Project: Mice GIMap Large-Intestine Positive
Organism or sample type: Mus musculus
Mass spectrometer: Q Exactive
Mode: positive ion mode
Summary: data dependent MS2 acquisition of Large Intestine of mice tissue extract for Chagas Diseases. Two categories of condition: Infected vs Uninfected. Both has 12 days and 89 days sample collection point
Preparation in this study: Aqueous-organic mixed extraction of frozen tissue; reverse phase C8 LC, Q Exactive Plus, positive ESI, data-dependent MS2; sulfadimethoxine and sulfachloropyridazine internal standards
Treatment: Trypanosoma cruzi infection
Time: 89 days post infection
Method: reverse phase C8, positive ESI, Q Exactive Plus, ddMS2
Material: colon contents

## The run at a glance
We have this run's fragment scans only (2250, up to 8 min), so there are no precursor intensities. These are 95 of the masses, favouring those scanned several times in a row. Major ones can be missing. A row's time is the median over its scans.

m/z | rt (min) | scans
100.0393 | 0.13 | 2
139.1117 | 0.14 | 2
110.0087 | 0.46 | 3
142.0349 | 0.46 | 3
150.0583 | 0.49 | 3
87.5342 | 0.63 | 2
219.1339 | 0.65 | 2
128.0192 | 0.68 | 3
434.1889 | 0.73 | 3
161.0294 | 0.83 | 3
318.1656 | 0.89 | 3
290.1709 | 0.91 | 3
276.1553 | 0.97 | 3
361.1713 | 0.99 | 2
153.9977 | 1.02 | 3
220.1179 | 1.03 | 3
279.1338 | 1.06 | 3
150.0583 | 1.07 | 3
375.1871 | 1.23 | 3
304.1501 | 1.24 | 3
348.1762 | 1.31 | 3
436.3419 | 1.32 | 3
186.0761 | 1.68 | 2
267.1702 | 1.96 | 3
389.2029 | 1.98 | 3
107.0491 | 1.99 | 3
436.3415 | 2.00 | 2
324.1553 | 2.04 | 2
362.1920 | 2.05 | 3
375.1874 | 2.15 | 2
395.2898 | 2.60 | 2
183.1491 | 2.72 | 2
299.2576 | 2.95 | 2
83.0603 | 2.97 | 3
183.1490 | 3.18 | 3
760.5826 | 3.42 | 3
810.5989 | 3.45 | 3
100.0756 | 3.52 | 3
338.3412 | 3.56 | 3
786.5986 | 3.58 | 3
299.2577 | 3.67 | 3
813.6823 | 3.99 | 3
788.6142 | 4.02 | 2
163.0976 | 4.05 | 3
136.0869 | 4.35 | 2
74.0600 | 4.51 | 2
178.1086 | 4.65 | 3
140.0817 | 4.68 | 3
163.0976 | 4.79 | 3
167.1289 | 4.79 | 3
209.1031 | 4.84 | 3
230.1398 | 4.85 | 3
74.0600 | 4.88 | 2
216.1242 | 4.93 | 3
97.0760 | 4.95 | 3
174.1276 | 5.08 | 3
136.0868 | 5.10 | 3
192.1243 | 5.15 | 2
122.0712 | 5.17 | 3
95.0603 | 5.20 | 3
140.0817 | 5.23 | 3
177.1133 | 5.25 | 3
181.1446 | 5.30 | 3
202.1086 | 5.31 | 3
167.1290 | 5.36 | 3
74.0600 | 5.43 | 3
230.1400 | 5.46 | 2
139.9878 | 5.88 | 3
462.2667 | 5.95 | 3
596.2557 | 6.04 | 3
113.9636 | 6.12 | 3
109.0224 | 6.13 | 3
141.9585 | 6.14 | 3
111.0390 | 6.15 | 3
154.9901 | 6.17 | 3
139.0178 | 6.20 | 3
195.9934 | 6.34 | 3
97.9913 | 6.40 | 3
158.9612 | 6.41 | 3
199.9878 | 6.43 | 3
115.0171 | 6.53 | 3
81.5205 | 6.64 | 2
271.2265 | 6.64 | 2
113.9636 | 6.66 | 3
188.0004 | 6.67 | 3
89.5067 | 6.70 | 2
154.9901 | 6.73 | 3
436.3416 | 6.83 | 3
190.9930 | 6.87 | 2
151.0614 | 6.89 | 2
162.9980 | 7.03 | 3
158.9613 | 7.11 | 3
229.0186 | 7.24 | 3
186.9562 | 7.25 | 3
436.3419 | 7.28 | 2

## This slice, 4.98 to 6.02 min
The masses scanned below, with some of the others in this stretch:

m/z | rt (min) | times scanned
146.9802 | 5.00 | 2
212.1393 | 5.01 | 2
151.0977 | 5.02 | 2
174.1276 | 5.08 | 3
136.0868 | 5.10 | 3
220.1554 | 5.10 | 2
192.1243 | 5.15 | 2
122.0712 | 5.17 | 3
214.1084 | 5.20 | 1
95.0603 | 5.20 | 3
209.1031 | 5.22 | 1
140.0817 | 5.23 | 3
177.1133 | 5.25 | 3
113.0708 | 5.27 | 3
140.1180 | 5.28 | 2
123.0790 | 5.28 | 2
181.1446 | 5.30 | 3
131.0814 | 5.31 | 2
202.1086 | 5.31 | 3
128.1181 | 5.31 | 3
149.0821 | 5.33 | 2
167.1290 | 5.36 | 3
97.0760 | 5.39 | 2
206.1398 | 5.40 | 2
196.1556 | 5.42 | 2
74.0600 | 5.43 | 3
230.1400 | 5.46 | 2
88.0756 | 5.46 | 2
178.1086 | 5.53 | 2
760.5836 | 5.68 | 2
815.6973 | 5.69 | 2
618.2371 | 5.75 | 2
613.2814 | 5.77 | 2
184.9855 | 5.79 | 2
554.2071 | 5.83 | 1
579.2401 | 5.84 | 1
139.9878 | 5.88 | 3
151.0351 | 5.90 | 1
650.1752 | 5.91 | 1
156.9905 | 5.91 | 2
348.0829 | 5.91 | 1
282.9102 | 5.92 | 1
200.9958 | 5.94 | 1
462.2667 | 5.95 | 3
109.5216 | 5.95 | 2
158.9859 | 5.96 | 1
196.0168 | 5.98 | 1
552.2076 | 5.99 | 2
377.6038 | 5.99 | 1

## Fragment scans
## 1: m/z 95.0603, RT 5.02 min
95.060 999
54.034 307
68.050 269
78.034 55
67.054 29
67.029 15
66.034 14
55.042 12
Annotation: The ion is C5H7N2+. (p = 1.00). Class: Organonitrogen compounds.
Peak formulas, by exact mass: m/z 95.060 precursor; m/z 78.034 C5H4N+; m/z 68.050 C4H6N+; m/z 67.029 C3H3N2+; m/z 66.034 C4H4N+; m/z 54.034 C3H4N+

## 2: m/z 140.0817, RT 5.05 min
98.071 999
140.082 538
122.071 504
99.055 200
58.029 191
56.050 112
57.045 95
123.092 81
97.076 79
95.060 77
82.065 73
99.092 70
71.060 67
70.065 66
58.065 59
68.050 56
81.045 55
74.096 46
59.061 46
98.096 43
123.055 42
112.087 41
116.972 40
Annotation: The ion is C6H10N3O+. (p = 0.99).
Peak formulas, by exact mass: m/z 140.082 precursor; m/z 123.055 C6H7N2O+; m/z 122.071 C6H8N3+; m/z 112.087 C5H10N3+; m/z 99.055 C4H7N2O+; m/z 98.071 C4H8N3+; m/z 97.076 C5H9N2+; m/z 95.060 C5H7N2+; m/z 82.065 C5H8N+; m/z 81.045 C4H5N2+; m/z 71.060 C3H7N2+; m/z 70.065 C4H8N+; m/z 68.050 C4H6N+; m/z 59.061 C2H7N2+; m/z 58.065 C3H8N+; m/z 58.029 C2H4NO+; m/z 57.045 C2H5N2+; m/z 56.050 C3H6N+

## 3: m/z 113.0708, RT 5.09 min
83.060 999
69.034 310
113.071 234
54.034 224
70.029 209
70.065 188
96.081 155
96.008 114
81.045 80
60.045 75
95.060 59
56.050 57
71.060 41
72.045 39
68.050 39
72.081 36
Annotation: Ion C5H9N2O+, likely [M+H]+ of C5H8N2O; structure open. (p = 0.73).
Possible structures for C5H8N2O [M+H]+ (probability): 2H-pyrimidin-1-ylmethanol, OCN1C=CC=NC1: 0.13; not listed: 0.87
Peak formulas, by exact mass: m/z 113.071 precursor; m/z 95.060 C5H7N2+; m/z 83.060 C4H7N2+; m/z 81.045 C4H5N2+; m/z 71.060 C3H7N2+; m/z 70.065 C4H8N+; m/z 70.029 C3H4NO+; m/z 69.034 C4H5O+; m/z 60.045 C2H6NO+; m/z 56.050 C3H6N+; m/z 54.034 C3H4N+

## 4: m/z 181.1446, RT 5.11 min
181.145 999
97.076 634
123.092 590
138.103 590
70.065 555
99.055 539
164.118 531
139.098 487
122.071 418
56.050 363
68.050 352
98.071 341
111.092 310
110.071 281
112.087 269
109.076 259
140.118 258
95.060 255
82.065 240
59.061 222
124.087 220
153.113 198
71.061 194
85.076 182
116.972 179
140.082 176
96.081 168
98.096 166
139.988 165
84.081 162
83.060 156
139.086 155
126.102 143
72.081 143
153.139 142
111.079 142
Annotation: The ion is C9H17N4+. (p = 0.98).
Peak formulas, by exact mass: m/z 181.145 precursor; m/z 164.118 C9H14N3+; m/z 153.113 C7H13N4+; m/z 140.118 C7H14N3+; m/z 139.098 C6H11N4+; m/z 138.103 C7H12N3+; m/z 126.102 C6H12N3+; m/z 124.087 C6H10N3+; m/z 123.092 C7H11N2+; m/z 122.071 C6H8N3+; m/z 112.087 C5H10N3+; m/z 111.092 C6H11N2+; m/z 110.071 C5H8N3+; m/z 109.076 C6H9N2+; m/z 98.096 C6H12N+; m/z 98.071 C4H8N3+; m/z 97.076 C5H9N2+; m/z 96.081 C6H10N+; m/z 95.060 C5H7N2+; m/z 85.076 C4H9N2+; m/z 84.081 C5H10N+; m/z 83.060 C4H7N2+; m/z 82.065 C5H8N+; m/z 72.081 C4H10N+; m/z 71.061 C3H7N2+; m/z 70.065 C4H8N+; m/z 68.050 C4H6N+; m/z 59.061 C2H7N2+; m/z 56.050 C3H6N+

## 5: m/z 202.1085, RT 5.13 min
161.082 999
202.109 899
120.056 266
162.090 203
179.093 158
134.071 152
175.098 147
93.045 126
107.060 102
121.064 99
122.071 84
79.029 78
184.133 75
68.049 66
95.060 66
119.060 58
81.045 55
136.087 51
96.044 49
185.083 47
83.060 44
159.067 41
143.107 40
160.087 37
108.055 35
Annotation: The ion is C10H12N5+. (p = 0.99).
Peak formulas, by exact mass: m/z 202.109 precursor; m/z 185.083 C10H9N4+; m/z 175.098 C9H11N4+; m/z 162.090 C8H10N4+•; m/z 161.082 C8H9N4+; m/z 159.067 C8H7N4+; m/z 136.087 C7H10N3+; m/z 134.071 C7H8N3+; m/z 122.071 C6H8N3+; m/z 120.056 C6H6N3+; m/z 119.060 C7H7N2+; m/z 107.060 C6H7N2+; m/z 95.060 C5H7N2+; m/z 93.045 C5H5N2+; m/z 83.060 C4H7N2+; m/z 81.045 C4H5N2+; m/z 79.029 C4H3N2+; m/z 68.049 C4H6N+

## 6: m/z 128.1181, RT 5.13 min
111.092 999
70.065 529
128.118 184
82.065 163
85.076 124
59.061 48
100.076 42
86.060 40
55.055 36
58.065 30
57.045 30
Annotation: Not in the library, but it fragments like 2-(Piperazin-1-yl)ethanamine (NCCN1CCNCC1) offset by -2.0157 = -H2. (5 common, 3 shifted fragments) That gives C6H13N3 ([M+H]+). The link is tentative.
Peak formulas, by exact mass: m/z 128.118 precursor; m/z 111.092 C6H11N2+; m/z 85.076 C4H9N2+; m/z 82.065 C5H8N+; m/z 70.065 C4H8N+; m/z 58.065 C3H8N+

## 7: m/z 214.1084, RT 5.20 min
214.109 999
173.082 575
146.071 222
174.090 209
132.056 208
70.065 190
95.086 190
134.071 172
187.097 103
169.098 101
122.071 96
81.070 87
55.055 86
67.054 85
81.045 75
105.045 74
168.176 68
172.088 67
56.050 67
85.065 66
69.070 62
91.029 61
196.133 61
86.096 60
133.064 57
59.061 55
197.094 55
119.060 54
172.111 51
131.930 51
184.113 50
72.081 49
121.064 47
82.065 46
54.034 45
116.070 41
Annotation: The ion is C11H12N5+. (p = 0.98).
Peak formulas, by exact mass: m/z 214.109 precursor; m/z 187.097 C10H11N4+; m/z 174.090 C9H10N4+•; m/z 173.082 C9H9N4+; m/z 172.088 C10H10N3+; m/z 146.071 C8H8N3+; m/z 134.071 C7H8N3+; m/z 132.056 C7H6N3+; m/z 122.071 C6H8N3+; m/z 119.060 C7H7N2+; m/z 105.045 C6H5N2+; m/z 91.029 C5H3N2+; m/z 82.065 C5H8N+; m/z 81.070 C6H9+; m/z 81.045 C4H5N2+; m/z 70.065 C4H8N+; m/z 69.070 C5H9+; m/z 67.054 C5H7+; m/z 59.061 C2H7N2+; m/z 56.050 C3H6N+; m/z 55.055 C4H7+; m/z 54.034 C3H4N+

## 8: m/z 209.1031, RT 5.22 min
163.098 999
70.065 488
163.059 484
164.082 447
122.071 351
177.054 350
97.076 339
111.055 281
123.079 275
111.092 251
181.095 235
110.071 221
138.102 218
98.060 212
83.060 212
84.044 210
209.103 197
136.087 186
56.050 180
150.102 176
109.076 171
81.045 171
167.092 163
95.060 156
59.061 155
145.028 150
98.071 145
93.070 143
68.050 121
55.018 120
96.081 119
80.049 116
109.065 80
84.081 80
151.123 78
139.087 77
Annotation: The ion is C9H13N4O2+. (p = 0.99).
Possible structures for C9H14N4O3 [M+H-H2O]+ (probability): Carnosine, NCCC(=O)NC(Cc1cnc[nH]1)C(=O)O: 0.22; not listed: 0.78
Peak formulas, by exact mass: m/z 209.103 precursor; m/z 177.054 C8H7N3O2+•; m/z 167.092 C7H11N4O+; m/z 164.082 C8H10N3O+; m/z 163.098 C8H11N4+; m/z 150.102 C8H12N3+; m/z 139.087 C7H11N2O+; m/z 138.102 C7H12N3+; m/z 136.087 C7H10N3+; m/z 123.079 C6H9N3+•; m/z 122.071 C6H8N3+; m/z 111.092 C6H11N2+; m/z 111.055 C5H7N2O+; m/z 110.071 C5H8N3+; m/z 109.076 C6H9N2+; m/z 109.065 C7H9O+; m/z 98.071 C4H8N3+; m/z 98.060 C5H8NO+; m/z 97.076 C5H9N2+; m/z 96.081 C6H10N+; m/z 95.060 C5H7N2+; m/z 93.070 C7H9+; m/z 84.081 C5H10N+; m/z 84.044 C4H6NO+; m/z 83.060 C4H7N2+; m/z 81.045 C4H5N2+; m/z 80.049 C5H6N+; m/z 70.065 C4H8N+; m/z 68.050 C4H6N+; m/z 59.061 C2H7N2+; m/z 56.050 C3H6N+; m/z 55.018 C3H3O+

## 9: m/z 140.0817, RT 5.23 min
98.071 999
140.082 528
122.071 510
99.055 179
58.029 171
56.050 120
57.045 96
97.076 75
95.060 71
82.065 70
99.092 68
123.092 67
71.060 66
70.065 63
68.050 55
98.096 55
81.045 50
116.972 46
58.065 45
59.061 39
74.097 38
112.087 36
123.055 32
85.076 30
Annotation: The ion is C6H10N3O+. (p = 0.99).
Peak formulas, by exact mass: m/z 140.082 precursor; m/z 122.071 C6H8N3+; m/z 99.055 C4H7N2O+; m/z 98.071 C4H8N3+; m/z 97.076 C5H9N2+; m/z 95.060 C5H7N2+; m/z 82.065 C5H8N+; m/z 81.045 C4H5N2+; m/z 71.060 C3H7N2+; m/z 70.065 C4H8N+; m/z 68.050 C4H6N+; m/z 58.065 C3H8N+; m/z 58.029 C2H4NO+; m/z 57.045 C2H5N2+; m/z 56.050 C3H6N+

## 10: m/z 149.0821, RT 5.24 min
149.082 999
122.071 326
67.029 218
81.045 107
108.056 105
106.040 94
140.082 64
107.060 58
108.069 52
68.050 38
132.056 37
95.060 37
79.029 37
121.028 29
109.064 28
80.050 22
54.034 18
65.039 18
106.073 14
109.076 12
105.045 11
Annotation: The ion is C7H9N4+. (p = 1.00).
Peak formulas, by exact mass: m/z 149.082 precursor; m/z 132.056 C7H6N3+; m/z 122.071 C6H8N3+; m/z 108.069 C6H8N2+•; m/z 108.056 C5H6N3+; m/z 107.060 C6H7N2+; m/z 106.040 C5H4N3+; m/z 95.060 C5H7N2+; m/z 81.045 C4H5N2+; m/z 80.050 C5H6N+; m/z 79.029 C4H3N2+; m/z 68.050 C4H6N+; m/z 67.029 C3H3N2+; m/z 65.039 C5H5+; m/z 54.034 C3H4N+

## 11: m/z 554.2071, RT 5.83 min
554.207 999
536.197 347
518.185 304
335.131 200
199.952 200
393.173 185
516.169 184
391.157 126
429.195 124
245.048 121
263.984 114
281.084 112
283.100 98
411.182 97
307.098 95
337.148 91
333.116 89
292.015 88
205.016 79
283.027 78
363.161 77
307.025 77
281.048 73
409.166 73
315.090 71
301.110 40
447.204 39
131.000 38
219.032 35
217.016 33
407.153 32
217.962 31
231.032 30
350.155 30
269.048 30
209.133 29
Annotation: Losses from the precursor: H2O to 536.197, 2 H2O to 518.185.

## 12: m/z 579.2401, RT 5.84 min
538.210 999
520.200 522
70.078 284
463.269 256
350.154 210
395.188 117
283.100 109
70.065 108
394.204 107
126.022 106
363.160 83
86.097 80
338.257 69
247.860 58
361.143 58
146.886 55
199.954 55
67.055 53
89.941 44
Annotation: Low-mass fragments fit 86.097 C5H12N+, 70.065 C4H8N+, 67.055 C5H7+.

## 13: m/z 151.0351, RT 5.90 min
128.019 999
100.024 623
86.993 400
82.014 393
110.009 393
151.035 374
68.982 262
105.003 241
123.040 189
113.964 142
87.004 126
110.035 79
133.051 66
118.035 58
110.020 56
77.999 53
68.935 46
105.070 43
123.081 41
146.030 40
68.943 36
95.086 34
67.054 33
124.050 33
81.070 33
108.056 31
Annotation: Likely magnesium adduct ion: MgC5H7N2O2+. (p = 0.80)

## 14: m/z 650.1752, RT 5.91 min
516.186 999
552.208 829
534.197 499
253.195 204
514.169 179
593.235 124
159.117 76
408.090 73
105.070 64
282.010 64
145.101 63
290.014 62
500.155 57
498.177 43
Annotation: Low-mass fragments fit 159.117 C12H15+, 145.101 C11H13+, 105.070 C8H9+. Ranked ion formulas (unconfirmed): C26H38NO14P2+ 0.09.

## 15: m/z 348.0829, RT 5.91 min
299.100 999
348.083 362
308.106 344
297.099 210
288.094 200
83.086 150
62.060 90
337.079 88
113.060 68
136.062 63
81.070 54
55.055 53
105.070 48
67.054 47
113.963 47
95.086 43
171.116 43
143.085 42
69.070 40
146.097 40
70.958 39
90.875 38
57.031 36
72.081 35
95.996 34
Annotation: Low-mass fragments fit 136.062 C5H6N5+, 113.060 C6H9O2+, 83.086 C6H11+, 81.070 C6H9+, 62.060 C2H8NO+, 55.055 C4H7+.

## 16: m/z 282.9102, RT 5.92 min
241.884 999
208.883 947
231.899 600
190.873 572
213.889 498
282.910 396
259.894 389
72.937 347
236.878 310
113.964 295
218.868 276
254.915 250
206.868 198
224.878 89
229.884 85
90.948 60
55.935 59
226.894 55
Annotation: Reads as inorganic or metal-containing ion. (p = 0.80)

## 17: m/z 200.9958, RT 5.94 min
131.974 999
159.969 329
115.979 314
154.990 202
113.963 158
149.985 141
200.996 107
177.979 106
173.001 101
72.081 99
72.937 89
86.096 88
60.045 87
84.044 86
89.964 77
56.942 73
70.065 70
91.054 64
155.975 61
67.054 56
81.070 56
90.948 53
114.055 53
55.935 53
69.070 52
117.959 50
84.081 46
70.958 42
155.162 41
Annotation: Reads as inorganic or metal-containing ion. (p = 0.80)

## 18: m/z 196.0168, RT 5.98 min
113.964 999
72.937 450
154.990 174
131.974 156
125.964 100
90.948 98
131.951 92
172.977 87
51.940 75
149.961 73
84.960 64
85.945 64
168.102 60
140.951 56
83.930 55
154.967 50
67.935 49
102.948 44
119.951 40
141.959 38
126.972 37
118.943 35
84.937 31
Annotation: Reads as inorganic or metal-containing ion. (p = 0.80)

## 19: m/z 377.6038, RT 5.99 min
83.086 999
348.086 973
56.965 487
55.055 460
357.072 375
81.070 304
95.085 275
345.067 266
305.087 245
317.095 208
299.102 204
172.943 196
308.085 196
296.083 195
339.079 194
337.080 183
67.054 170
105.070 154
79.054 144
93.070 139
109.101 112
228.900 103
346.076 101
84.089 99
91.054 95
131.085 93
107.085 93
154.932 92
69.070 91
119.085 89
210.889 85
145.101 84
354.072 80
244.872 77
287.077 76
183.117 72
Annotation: Low-mass fragments fit 145.101 C11H13+, 131.085 C10H11+, 119.085 C9H11+, 109.101 C8H13+, 107.085 C8H11+, 105.070 C8H9+, 95.085 C7H11+, 93.070 C7H9+, 91.054 C7H7+, 83.086 C6H11+, 81.070 C6H9+, 79.054 C6H7+, 69.070 C5H9+, 67.054 C5H7+, 55.055 C4H7+.

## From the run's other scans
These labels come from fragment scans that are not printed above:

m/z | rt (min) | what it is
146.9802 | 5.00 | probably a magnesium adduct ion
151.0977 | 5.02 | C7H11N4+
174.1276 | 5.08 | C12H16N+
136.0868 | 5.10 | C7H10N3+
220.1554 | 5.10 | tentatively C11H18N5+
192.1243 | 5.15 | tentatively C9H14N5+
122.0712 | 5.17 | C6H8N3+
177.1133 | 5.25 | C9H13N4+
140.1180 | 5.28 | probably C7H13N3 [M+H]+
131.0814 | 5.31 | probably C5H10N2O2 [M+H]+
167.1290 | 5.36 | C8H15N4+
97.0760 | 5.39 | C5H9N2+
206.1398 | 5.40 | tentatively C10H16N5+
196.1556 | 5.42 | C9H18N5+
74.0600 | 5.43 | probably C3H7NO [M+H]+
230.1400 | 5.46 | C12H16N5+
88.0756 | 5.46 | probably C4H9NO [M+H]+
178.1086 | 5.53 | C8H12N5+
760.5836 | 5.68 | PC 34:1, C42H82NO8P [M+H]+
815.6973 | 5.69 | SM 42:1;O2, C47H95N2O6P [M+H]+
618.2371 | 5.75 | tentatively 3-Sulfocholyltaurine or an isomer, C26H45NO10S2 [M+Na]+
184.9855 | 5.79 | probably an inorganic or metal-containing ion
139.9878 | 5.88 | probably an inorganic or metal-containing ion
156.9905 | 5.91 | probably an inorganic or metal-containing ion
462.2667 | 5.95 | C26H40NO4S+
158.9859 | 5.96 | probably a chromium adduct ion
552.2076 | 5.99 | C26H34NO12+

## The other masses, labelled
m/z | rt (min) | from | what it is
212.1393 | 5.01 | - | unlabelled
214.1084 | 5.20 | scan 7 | C11H12N5+
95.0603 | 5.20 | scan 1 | C5H7N2+
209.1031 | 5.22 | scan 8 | C9H13N4O2+
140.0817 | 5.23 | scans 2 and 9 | C6H10N3O+
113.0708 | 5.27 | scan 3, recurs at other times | probably C5H8N2O [M+H]+ (perhaps background, or a peak's tail)
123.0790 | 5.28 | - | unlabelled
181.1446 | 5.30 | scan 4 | C9H17N4+
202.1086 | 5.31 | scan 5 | C10H12N5+
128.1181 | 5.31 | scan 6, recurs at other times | probably C6H13N3 [M+H]+ (perhaps background, or a peak's tail)
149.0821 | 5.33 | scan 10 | C7H9N4+
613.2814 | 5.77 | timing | probably [M+NH4]+ of the molecule that gives 618.2371 (tentatively 3-Sulfocholyltaurine or an isomer)
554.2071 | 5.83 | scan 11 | unlabelled
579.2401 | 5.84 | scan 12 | unlabelled
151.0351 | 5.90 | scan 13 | probably a magnesium adduct ion
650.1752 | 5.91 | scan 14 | unlabelled
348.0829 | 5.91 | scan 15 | unlabelled
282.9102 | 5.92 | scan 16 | probably an inorganic or metal-containing ion
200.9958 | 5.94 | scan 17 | probably an inorganic or metal-containing ion
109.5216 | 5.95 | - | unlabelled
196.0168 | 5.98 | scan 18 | probably an inorganic or metal-containing ion
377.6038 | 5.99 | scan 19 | unlabelled

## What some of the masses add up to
- At 5.75 min, 2 masses probably come from one molecule, tentatively 3-Sulfocholyltaurine or an isomer (C26H45NO10S2): 618.2371 [M+Na]+ and 613.2814 [M+NH4]+.